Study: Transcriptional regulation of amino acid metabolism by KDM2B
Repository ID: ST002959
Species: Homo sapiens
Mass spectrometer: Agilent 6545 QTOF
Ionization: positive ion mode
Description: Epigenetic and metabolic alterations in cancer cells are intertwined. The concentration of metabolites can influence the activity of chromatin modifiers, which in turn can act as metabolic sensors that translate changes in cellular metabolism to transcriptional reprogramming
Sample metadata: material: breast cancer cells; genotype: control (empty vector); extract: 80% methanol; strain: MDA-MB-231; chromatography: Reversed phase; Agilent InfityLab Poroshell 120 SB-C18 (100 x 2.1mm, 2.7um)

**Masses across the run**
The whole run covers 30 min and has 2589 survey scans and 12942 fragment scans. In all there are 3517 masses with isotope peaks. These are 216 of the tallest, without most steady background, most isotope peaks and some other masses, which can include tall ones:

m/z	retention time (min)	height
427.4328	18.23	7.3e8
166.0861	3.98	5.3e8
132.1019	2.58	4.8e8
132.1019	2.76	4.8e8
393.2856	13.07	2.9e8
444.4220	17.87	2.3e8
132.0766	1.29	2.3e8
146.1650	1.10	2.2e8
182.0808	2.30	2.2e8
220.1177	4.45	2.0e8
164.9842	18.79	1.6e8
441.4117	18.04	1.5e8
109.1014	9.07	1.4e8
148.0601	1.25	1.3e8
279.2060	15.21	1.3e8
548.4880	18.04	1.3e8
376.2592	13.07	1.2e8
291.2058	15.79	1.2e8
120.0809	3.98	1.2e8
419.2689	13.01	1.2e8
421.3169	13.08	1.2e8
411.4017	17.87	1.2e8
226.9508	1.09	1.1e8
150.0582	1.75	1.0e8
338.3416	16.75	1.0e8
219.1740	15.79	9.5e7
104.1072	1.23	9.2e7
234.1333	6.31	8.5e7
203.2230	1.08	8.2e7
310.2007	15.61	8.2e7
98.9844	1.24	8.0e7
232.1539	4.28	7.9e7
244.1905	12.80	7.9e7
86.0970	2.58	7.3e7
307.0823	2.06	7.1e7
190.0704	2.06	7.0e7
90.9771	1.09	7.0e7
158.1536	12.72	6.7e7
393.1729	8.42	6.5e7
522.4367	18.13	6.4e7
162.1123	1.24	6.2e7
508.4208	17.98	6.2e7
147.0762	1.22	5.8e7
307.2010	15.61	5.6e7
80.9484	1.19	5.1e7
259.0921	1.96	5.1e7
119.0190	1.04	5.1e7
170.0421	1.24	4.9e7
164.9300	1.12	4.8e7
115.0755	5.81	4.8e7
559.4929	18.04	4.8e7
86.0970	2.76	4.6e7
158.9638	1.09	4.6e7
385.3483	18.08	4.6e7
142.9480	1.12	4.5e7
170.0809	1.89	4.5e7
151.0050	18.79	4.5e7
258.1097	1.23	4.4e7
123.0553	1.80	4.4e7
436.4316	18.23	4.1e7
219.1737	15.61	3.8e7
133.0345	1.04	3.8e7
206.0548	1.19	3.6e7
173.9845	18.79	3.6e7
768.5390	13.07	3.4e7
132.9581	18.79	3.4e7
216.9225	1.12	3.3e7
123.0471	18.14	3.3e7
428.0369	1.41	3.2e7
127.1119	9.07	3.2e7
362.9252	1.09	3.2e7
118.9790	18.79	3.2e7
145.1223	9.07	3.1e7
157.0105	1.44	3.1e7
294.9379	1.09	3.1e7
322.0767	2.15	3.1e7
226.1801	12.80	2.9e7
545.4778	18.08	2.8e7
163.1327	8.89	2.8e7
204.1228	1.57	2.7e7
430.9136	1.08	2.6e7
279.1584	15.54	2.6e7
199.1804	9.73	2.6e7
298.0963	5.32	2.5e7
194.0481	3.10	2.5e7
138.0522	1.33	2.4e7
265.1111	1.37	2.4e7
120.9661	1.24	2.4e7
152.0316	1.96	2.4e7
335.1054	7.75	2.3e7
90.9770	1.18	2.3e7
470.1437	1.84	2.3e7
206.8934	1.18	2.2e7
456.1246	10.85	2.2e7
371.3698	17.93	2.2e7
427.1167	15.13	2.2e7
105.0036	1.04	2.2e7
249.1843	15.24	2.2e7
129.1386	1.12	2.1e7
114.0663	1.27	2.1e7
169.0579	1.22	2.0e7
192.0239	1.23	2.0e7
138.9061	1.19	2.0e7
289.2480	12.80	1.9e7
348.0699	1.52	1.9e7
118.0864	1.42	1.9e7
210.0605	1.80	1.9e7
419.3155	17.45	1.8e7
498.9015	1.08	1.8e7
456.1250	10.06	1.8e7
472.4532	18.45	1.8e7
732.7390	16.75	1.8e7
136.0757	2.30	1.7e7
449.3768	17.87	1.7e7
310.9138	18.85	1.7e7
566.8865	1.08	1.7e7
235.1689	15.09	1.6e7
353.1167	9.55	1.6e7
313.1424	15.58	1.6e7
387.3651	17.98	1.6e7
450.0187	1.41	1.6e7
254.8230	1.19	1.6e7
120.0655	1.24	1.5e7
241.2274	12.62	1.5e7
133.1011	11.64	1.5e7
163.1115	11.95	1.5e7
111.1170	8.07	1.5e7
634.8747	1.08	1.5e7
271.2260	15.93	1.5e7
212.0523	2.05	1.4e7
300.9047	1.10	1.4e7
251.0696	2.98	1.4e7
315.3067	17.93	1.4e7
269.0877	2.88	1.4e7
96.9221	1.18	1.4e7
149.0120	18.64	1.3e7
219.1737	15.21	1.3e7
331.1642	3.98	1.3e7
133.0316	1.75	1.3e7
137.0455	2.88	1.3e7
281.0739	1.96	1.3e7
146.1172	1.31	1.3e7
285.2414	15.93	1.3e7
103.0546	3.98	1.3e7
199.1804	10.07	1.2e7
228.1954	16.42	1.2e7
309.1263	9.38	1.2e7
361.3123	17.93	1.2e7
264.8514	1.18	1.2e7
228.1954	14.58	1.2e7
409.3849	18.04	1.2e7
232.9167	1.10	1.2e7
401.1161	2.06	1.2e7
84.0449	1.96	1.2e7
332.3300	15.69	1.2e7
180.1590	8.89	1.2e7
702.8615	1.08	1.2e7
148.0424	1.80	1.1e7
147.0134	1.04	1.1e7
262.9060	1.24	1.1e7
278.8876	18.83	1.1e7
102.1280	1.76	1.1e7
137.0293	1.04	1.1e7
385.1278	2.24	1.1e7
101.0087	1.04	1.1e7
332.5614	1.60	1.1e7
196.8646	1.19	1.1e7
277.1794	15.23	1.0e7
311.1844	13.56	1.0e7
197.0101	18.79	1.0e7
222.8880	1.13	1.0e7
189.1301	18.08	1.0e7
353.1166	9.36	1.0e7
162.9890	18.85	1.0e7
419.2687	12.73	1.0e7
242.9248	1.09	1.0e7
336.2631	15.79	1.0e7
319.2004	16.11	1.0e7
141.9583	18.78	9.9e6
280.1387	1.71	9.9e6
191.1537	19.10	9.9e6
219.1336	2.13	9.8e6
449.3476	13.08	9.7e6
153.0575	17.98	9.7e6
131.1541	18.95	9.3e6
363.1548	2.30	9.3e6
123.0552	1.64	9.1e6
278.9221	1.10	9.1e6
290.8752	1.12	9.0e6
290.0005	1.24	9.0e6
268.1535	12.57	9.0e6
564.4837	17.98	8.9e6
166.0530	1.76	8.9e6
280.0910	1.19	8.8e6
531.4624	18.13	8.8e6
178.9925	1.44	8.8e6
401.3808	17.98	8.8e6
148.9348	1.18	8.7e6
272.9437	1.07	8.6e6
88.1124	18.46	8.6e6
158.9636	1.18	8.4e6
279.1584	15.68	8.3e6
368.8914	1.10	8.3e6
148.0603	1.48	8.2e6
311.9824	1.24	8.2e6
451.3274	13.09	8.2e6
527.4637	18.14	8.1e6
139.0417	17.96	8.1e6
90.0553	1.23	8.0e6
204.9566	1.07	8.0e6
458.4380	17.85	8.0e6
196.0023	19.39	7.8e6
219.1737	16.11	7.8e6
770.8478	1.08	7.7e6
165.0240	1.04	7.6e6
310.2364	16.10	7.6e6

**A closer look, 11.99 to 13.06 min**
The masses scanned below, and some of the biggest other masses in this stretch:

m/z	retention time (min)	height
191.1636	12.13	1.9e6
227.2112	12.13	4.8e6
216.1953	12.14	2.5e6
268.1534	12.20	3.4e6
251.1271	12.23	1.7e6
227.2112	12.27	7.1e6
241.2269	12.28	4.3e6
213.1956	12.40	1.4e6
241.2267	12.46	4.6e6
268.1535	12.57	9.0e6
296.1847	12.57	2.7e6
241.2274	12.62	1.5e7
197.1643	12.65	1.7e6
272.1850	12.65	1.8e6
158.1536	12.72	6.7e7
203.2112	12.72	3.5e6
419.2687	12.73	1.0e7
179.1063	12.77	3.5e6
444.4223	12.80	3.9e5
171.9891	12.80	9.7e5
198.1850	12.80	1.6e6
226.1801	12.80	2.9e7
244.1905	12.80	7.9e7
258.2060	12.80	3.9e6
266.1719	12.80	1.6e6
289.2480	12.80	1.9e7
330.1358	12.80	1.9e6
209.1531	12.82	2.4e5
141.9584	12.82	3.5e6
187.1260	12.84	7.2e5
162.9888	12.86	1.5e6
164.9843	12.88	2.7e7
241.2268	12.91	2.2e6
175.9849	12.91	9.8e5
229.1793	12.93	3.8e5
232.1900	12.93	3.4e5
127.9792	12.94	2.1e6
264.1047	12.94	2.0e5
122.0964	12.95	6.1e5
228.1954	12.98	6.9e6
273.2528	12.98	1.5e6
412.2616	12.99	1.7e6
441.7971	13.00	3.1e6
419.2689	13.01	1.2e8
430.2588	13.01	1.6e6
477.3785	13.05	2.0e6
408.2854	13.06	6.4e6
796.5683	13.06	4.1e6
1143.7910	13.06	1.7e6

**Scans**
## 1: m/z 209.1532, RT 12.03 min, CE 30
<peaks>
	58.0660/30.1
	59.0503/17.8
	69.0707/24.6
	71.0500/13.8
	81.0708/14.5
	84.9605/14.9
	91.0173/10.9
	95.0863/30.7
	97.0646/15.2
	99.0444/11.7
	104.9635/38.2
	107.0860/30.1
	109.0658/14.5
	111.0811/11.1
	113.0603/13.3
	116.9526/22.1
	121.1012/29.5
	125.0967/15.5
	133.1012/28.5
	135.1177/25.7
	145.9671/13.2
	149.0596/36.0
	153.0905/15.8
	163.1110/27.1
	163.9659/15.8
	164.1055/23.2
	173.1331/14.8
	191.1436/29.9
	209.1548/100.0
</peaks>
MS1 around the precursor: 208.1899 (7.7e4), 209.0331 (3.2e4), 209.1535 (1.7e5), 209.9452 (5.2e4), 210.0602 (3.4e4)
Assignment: Likely formula C13H20O2 ([M+H]+, ion C13H21O2+). (p = 0.92).
Peak formulas, by exact mass:
209.1548 precursor
191.1436 C13H19O+ loss of H2O
173.1331 C13H17+ loss of 2 H2O
135.1177 C10H15+ loss of C3H6O2
133.1012 C10H13+ loss of C3H8O2
125.0967 C8H13O+ loss of C5H8O
121.1012 C9H13+ loss of C4H8O2
113.0603 C6H9O2+ loss of C7H12
111.0811 C7H11O+ loss of C6H10O
109.0658 C7H9O+ loss of C6H12O
107.0860 C8H11+ loss of C5H10O2
99.0444 C5H7O2+ loss of C8H14
97.0646 C6H9O+ loss of C7H12O
95.0863 C7H11+ loss of C6H10O2
81.0708 C6H9+ loss of C7H12O2
71.0500 C4H7O+ loss of C9H14O
69.0707 C5H9+ loss of C8H12O2
59.0503 C3H7O+ loss of C10H14O

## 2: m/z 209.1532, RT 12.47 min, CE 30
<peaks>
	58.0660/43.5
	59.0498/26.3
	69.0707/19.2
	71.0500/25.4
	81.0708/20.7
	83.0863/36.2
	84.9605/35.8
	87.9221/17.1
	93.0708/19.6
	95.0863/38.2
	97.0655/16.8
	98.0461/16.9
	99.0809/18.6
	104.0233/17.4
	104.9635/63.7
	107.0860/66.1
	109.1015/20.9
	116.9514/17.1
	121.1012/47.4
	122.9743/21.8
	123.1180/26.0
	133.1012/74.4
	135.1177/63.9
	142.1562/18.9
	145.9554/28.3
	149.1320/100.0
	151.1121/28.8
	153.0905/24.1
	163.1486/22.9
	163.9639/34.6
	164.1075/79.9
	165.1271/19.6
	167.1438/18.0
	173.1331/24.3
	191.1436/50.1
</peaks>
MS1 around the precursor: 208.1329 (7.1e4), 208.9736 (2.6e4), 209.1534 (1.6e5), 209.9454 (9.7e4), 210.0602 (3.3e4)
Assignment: Likely formula C13H20O2 ([M+H]+, ion C13H21O2+). (p = 0.91).
Peak formulas, by exact mass:
191.1436 C13H19O+ loss of H2O
173.1331 C13H17+ loss of 2 H2O
167.1438 C11H19O+ loss of C2H2O
165.1271 C11H17O+ loss of C2H4O
163.1486 C12H19+ loss of CH2O2
151.1121 C10H15O+ loss of C3H6O
135.1177 C10H15+ loss of C3H6O2
133.1012 C10H13+ loss of C3H8O2
123.1180 C9H15+ loss of C4H6O2
121.1012 C9H13+ loss of C4H8O2
109.1015 C8H13+ loss of C5H8O2
107.0860 C8H11+ loss of C5H10O2
99.0809 C6H11O+ loss of C7H10O
97.0655 C6H9O+ loss of C7H12O
95.0863 C7H11+ loss of C6H10O2
93.0708 C7H9+ loss of C6H12O2
83.0863 C6H11+ loss of C7H10O2
81.0708 C6H9+ loss of C7H12O2
71.0500 C4H7O+ loss of C9H14O
69.0707 C5H9+ loss of C8H12O2
59.0498 C3H7O+ loss of C10H14O

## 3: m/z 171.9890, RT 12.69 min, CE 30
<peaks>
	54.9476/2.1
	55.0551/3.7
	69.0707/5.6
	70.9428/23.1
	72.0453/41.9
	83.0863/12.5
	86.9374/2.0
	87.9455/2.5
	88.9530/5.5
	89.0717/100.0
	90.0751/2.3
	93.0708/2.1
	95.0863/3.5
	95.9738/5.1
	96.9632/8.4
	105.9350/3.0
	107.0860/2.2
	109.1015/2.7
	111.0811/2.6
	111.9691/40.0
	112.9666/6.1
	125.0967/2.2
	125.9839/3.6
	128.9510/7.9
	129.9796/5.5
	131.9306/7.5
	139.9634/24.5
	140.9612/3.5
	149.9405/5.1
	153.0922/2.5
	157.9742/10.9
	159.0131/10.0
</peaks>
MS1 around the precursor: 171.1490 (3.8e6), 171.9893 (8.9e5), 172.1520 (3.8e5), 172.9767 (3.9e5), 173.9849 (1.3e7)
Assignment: Mass differences fit CH4O to 139.9634, C2H4O2 to 111.9691. No confident formula. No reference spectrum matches.

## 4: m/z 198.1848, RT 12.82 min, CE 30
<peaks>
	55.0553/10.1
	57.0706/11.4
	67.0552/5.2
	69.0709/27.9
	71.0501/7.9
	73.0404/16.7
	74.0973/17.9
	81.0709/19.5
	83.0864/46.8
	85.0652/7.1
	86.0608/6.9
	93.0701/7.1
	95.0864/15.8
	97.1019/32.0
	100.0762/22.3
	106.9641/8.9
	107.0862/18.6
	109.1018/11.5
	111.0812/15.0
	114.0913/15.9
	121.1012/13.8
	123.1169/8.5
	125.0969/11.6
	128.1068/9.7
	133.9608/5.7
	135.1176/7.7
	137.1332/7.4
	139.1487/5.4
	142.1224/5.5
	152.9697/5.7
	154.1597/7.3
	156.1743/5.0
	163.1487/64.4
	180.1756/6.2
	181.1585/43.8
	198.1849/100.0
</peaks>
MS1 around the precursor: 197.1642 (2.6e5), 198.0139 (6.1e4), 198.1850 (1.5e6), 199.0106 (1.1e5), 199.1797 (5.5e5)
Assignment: Ion formula C12H24NO+; adduct and structure open. (p = 1.00).
Peak formulas, by exact mass:
198.1849 precursor
181.1585 C12H21O+ loss of NH3
180.1756 C12H22N+ loss of H2O
163.1487 C12H19+ loss of H2O + NH3
154.1597 C10H20N+ loss of C2H4O
142.1224 C8H16NO+ loss of C4H8
139.1487 C10H19+ loss of C2H5NO
137.1332 C10H17+ loss of C2H7NO
135.1176 C10H15+
128.1068 C7H14NO+ loss of C5H10
125.0969 C8H13O+ loss of C4H11N
123.1169 C9H15+ loss of C3H9NO
121.1012 C9H13+
114.0913 C6H12NO+ loss of C6H12
111.0812 C7H11O+ loss of C5H13N
109.1018 C8H13+ loss of C4H11NO
107.0862 C8H11+
100.0762 C5H10NO+ loss of C7H14
97.1019 C7H13+ loss of C5H11NO
95.0864 C7H11+ loss of C5H13NO
93.0701 C7H9+
86.0608 C4H8NO+ loss of C8H16
85.0652 C5H9O+ loss of C7H15N
83.0864 C6H11+ loss of C6H13NO
81.0709 C6H9+ loss of C6H15NO
74.0973 C4H12N+ loss of C8H12O
71.0501 C4H7O+ loss of C8H17N
69.0709 C5H9+ loss of C7H15NO
67.0552 C5H7+ loss of C7H17NO
57.0706 C4H9+ loss of C8H15NO
55.0553 C4H7+ loss of C8H17NO

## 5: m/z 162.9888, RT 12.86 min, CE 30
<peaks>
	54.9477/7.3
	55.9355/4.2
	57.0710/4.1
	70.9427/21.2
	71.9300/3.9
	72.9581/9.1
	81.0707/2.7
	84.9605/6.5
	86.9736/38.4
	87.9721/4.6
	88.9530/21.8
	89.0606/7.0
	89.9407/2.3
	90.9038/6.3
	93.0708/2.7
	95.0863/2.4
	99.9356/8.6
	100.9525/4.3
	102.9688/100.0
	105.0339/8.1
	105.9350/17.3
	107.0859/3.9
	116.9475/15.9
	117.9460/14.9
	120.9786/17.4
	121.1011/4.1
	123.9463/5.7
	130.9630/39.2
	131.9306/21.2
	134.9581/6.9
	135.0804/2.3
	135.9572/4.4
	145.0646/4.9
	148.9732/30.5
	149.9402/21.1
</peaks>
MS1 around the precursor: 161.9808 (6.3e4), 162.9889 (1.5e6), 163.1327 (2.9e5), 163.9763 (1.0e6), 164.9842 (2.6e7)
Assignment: Reads as inorganic or metal-containing ion. (p = 0.80)

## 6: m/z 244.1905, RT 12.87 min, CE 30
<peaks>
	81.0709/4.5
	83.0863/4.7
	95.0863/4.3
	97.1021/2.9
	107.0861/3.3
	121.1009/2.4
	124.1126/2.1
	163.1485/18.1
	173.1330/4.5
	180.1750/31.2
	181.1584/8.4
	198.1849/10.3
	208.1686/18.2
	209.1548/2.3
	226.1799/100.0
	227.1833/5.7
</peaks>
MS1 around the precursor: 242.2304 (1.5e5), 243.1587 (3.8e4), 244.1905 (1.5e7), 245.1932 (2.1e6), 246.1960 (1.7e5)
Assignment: Likely formula C13H25NO3 ([M+H]+, ion C13H26NO3+).

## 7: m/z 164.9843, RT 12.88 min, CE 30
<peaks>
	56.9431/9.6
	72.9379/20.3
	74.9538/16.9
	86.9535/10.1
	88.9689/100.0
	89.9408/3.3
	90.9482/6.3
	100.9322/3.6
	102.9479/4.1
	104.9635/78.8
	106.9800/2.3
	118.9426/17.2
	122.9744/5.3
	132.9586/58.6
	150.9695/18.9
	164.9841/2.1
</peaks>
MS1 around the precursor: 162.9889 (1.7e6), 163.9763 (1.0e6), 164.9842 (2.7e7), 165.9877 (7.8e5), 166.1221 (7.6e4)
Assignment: Reads as inorganic or metal-containing ion. (p = 0.80)

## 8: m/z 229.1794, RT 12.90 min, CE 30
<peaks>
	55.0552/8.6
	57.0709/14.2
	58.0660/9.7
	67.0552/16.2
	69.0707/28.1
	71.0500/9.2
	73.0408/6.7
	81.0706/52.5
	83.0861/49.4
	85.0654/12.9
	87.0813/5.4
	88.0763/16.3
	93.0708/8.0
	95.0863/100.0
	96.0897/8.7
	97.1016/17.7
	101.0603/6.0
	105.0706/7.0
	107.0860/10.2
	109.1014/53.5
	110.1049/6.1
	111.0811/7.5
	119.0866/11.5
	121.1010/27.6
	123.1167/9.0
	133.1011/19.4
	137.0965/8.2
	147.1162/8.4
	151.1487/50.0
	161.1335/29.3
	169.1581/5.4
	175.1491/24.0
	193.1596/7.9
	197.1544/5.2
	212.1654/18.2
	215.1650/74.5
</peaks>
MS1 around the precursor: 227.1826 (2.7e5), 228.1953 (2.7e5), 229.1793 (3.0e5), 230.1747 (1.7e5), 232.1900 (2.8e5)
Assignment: Likely formula C13H24O3 ([M+H]+, ion C13H25O3+). (p = 0.96).
Peak formulas, by exact mass:
215.1650 C12H23O3+ loss of CH2
197.1544 C12H21O2+ loss of CH4O
193.1596 C13H21O+ loss of 2 H2O
175.1491 C13H19+ loss of 3 H2O
161.1335 C12H17+
151.1487 C11H19+ loss of C2H6O3
133.1011 C10H13+
123.1167 C9H15+ loss of C4H10O3
121.1010 C9H13+
119.0866 C9H11+
111.0811 C7H11O+ loss of C6H14O2
109.1014 C8H13+ loss of C5H12O3
107.0860 C8H11+
105.0706 C8H9+
101.0603 C5H9O2+ loss of C8H16O
97.1016 C7H13+ loss of C6H12O3
95.0863 C7H11+ loss of C6H14O3
93.0708 C7H9+
87.0813 C5H11O+ loss of C8H14O2
85.0654 C5H9O+ loss of C8H16O2
83.0861 C6H11+ loss of C7H14O3
81.0706 C6H9+ loss of C7H16O3
71.0500 C4H7O+ loss of C9H18O2
69.0707 C5H9+ loss of C8H16O3
67.0552 C5H7+ loss of C8H18O3
57.0709 C4H9+ loss of C9H16O3
55.0552 C4H7+ loss of C9H18O3

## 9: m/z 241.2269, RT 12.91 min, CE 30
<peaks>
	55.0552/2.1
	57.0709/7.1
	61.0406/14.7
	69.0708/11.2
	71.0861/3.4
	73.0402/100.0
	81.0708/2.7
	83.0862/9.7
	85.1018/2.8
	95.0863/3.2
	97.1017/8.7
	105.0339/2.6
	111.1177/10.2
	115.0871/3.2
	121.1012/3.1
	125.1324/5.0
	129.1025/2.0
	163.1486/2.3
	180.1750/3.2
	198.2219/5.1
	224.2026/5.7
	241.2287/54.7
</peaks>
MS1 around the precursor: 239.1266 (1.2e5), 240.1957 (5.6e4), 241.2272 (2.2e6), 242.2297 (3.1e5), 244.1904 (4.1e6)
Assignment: Likely formula C14H28N2O ([M+H]+, ion C14H29N2O+). (p = 0.88).
Possible structures for C14H28N2O [M+H]+ (probability):
4-undecylimidazolidin-2-one, CCCCCCCCCCCC1CNC(=O)N1, p=8%
5,5-dipentyl-1,3-diazinan-2-one, CCCCCC1(CCCCC)CNC(=O)NC1, p=7%
4,5,6-tri(propan-2-yl)-1,3-diazepan-2-one, CC(C)C1CNC(=O)NC(C(C)C)C1C(C)C, p=4%
CCCCCC1(CCCCC)CCNC(=O)N1 (in silico), p=3%
not listed, p=78%
Peak formulas, by exact mass:
241.2287 precursor
224.2026 C14H26NO+ loss of NH3
198.2219 C13H28N+ loss of HNCO
125.1324 C9H17+ loss of C5H12N2O
111.1177 C8H15+ loss of C6H14N2O
97.1017 C7H13+ loss of C7H16N2O
83.0862 C6H11+ loss of C8H18N2O
73.0402 C2H5N2O+ loss of C12H24
69.0708 C5H9+ loss of C9H20N2O
57.0709 C4H9+ loss of C10H20N2O

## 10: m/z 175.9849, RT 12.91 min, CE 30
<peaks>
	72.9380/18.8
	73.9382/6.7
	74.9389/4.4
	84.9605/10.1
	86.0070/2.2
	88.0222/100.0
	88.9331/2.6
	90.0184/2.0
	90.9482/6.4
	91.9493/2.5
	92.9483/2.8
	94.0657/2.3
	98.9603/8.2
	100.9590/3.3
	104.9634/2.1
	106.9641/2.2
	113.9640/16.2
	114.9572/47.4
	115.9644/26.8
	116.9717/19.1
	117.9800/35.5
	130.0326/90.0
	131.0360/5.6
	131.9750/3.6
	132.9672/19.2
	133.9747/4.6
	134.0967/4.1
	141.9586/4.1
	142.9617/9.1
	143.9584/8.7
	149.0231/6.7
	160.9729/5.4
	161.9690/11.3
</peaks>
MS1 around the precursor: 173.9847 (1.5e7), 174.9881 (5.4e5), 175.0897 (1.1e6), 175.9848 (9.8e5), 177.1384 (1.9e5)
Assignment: Reads as inorganic or metal-containing ion. A better scan would help confirm this. (p = 0.78)

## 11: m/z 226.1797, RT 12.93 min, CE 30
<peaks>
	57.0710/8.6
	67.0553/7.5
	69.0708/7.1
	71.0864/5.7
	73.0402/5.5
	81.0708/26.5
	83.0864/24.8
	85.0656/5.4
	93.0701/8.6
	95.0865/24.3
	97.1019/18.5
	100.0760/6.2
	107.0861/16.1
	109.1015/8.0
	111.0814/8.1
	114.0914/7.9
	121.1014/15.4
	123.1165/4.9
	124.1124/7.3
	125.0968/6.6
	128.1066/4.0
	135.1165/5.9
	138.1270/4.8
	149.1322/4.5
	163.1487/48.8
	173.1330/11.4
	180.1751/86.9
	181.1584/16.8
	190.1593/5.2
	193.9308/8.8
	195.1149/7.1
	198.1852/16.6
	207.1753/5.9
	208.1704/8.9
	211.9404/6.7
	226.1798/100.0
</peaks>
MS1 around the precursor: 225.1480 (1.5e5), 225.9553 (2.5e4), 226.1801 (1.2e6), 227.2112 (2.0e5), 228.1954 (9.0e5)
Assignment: This mass peaks at the same time as that of scan 1, and the two masses fit one molecule, C13H20O2, as [M+H]+ there and [M+NH4]+ here. So this ion is probably C13H24NO2+.
Peak formulas, by exact mass:
226.1798 precursor
208.1704 C13H22NO+ loss of H2O
198.1852 C12H24NO+ loss of CO
190.1593 C13H20N+ loss of 2 H2O
181.1584 C12H21O+ loss of CH3NO
180.1751 C12H22N+ loss of CH2O2
173.1330 C13H17+ loss of 2 H2O + NH3
163.1487 C12H19+ loss of CH5NO2
149.1322 C11H17+ loss of C2H7NO2
135.1165 C10H15+ loss of C3H9NO2
128.1066 C7H14NO+ loss of C6H10O
125.0968 C8H13O+ loss of C5H11NO
124.1124 C8H14N+ loss of C5H10O2
123.1165 C9H15+ loss of C4H9NO2
121.1014 C9H13+ loss of C4H11NO2
114.0914 C6H12NO+ loss of C7H12O
111.0814 C7H11O+ loss of C6H13NO
109.1015 C8H13+ loss of C5H11NO2
107.0861 C8H11+ loss of C5H13NO2
100.0760 C5H10NO+ loss of C8H14O
97.1019 C7H13+ loss of C6H11NO2
95.0865 C7H11+ loss of C6H13NO2
93.0701 C7H9+ loss of C6H15NO2
85.0656 C5H9O+ loss of C8H15NO
83.0864 C6H11+ loss of C7H13NO2
81.0708 C6H9+ loss of C7H15NO2
71.0864 C5H11+ loss of C8H13NO2
69.0708 C5H9+ loss of C8H15NO2
67.0553 C5H7+ loss of C8H17NO2
57.0710 C4H9+ loss of C9H15NO2

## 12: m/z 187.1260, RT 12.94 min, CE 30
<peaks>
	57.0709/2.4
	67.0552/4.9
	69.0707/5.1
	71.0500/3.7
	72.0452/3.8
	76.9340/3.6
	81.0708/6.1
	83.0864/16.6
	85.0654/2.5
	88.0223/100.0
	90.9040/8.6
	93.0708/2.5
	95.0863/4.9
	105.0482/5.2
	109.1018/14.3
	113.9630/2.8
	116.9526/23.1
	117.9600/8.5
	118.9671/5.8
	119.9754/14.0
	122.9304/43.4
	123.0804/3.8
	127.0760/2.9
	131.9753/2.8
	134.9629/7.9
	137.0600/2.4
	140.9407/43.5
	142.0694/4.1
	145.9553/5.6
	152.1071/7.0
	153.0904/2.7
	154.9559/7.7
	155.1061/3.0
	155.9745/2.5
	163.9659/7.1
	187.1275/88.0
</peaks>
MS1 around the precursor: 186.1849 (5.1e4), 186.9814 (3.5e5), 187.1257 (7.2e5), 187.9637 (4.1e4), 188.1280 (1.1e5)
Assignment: [M+H]+ of C9H18N2S; best candidate, uncertain: 3-cyclohexyl-1,1-dimethylthiourea, CN(C)C(=S)NC1CCCCC1. (p = 0.61).
Possible structures for C9H18N2S [M+H]+ (probability):
3-cyclohexyl-1,1-dimethylthiourea, CN(C)C(=S)NC1CCCCC1, p=61%
not listed, p=39%
Peak formulas, by exact mass:
187.1275 precursor
142.0694 C7H12NS+ loss of C2H7N
109.1018 C8H13+ loss of CH6N2S
105.0482 C3H9N2S+ loss of C6H10
95.0863 C7H11+ loss of C2H8N2S
88.0223 C3H6NS+ loss of C6H13N
83.0864 C6H11+ loss of C3H8N2S
81.0708 C6H9+ loss of C3H10N2S
69.0707 C5H9+ loss of C4H10N2S
67.0552 C5H7+ loss of C4H12N2S

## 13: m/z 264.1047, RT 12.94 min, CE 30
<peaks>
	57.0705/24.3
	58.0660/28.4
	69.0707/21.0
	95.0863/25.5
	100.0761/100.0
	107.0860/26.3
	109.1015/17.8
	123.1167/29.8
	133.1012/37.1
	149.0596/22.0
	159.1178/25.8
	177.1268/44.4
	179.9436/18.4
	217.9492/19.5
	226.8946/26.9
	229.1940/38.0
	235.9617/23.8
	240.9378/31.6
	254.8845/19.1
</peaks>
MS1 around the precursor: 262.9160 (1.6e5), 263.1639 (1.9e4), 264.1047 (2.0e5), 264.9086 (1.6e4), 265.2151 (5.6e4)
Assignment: Small ions: 159.1178 C12H15+, 133.1012 C10H13+, 109.1015 C8H13+, 107.0860 C8H11+, 100.0761 C5H10NO+, 95.0863 C7H11+, 57.0705 C4H9+. No confident formula. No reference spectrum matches.

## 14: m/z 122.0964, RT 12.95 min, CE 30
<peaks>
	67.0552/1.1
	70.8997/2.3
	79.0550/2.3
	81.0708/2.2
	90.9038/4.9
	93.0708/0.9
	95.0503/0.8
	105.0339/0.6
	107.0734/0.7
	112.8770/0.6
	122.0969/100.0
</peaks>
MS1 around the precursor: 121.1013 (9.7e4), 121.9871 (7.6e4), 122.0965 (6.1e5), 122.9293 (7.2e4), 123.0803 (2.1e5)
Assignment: Ion formula C8H12N+; adduct and structure open.

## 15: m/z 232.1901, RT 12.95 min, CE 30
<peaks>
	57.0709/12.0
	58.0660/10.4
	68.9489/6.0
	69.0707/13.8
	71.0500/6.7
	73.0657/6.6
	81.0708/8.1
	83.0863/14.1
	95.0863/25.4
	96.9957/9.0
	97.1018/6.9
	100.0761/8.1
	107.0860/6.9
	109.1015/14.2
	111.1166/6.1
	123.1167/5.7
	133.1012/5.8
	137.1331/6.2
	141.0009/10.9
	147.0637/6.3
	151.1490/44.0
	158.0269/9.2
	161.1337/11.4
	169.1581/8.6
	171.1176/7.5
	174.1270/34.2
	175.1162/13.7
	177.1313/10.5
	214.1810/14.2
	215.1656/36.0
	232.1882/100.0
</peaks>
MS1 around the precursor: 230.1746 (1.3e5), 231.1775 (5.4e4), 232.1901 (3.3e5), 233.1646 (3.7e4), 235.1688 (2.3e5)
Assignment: Mass differences fit NH3 to 215.1656, H2O to 214.1810. Small ions: 100.0761 C5H10NO+, 97.1018 C7H13+, 83.0863 C6H11+, 71.0500 C4H7O+. No confident formula. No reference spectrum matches.

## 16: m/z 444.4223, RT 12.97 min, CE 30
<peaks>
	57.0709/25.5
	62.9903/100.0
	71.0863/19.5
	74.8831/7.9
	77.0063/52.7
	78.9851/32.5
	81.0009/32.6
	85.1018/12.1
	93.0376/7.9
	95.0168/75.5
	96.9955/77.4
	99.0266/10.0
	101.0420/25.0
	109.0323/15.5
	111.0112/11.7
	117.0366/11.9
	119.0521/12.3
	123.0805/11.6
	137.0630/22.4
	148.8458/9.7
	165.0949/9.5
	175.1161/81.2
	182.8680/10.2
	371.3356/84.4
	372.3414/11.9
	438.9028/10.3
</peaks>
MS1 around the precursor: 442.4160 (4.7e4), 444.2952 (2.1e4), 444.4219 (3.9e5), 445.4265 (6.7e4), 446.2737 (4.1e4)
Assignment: Small ions: 123.0805 C8H11O+, 85.1018 C6H13+, 71.0863 C5H11+. Candidate ion formulas, none certain: C27H58NOS+ 0.10. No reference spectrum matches.

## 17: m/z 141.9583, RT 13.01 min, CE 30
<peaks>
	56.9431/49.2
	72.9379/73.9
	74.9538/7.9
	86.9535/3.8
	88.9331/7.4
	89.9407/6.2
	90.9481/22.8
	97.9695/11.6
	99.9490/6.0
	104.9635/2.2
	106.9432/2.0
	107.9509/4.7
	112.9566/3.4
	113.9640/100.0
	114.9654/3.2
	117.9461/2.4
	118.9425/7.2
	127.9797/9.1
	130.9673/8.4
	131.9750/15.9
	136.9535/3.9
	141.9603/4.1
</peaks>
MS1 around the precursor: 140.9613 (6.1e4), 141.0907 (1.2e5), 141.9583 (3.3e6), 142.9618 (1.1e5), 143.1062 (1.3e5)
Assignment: Reads as inorganic or metal-containing ion. (p = 0.80)

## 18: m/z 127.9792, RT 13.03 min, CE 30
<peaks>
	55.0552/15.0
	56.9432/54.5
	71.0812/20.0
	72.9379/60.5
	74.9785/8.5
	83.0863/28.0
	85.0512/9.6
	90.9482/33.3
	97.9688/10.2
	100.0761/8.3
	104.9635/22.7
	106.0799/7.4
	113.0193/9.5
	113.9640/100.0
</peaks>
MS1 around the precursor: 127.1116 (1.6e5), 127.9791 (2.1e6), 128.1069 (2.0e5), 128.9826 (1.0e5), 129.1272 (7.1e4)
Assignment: Reads as inorganic or metal-containing ion. (p = 0.80)

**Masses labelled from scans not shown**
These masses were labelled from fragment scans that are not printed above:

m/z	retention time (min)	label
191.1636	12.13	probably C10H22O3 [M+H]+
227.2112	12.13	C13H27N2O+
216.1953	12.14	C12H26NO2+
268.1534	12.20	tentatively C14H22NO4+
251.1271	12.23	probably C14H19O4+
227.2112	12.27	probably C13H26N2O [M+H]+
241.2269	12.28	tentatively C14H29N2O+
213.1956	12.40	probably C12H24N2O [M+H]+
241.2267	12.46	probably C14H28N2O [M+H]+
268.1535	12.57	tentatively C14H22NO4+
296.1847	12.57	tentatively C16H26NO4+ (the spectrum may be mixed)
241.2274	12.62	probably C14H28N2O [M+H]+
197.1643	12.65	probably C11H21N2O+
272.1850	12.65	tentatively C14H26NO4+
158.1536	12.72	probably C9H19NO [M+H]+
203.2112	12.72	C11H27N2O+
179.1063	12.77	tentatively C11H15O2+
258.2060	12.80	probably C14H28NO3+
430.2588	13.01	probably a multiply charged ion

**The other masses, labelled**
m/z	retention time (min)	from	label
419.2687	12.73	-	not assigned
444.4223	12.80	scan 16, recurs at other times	not assigned (perhaps background, or a peak's tail)
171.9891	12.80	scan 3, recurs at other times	not assigned (perhaps background, or a peak's tail)
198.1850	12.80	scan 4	C12H24NO+
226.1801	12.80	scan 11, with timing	probably [M+H-H2O]+ of the molecule that gives 244.1905 (C13H25NO3)
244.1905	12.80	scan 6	probably C13H25NO3 [M+H]+
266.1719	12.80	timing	probably [M+Na]+ of the molecule that gives 244.1905 (C13H25NO3)
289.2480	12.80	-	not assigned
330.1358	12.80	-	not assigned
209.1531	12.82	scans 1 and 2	probably C13H20O2 [M+H]+
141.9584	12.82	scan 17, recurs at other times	probably an inorganic or metal-containing ion (perhaps background, or a peak's tail)
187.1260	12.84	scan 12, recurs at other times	tentatively 3-cyclohexyl-1,1-dimethylthiourea, C9H18N2S [M+H]+ (perhaps background, or a peak's tail)
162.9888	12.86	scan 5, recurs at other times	probably an inorganic or metal-containing ion (perhaps background, or a peak's tail)
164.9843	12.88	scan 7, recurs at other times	probably an inorganic or metal-containing ion (perhaps background, or a peak's tail)
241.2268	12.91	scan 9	probably C14H28N2O [M+H]+
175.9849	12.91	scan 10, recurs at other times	probably an inorganic or metal-containing ion (perhaps background, or a peak's tail)
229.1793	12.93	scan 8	probably C13H24O3 [M+H]+
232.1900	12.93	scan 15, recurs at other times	not assigned (perhaps background, or a peak's tail)
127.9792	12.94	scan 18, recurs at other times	probably an inorganic or metal-containing ion (perhaps background, or a peak's tail)
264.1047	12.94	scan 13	not assigned
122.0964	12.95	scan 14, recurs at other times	probably C8H12N+ (perhaps background, or a peak's tail)
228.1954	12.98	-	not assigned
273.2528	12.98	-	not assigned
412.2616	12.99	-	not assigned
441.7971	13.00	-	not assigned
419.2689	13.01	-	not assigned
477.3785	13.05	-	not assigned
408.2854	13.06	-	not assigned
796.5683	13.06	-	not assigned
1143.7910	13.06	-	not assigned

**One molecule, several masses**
- At 12.80 min, 3 masses probably come from one molecule, C13H25NO3: 244.1905 [M+H]+, 266.1719 [M+Na]+ and 226.1801 [M+H-H2O]+.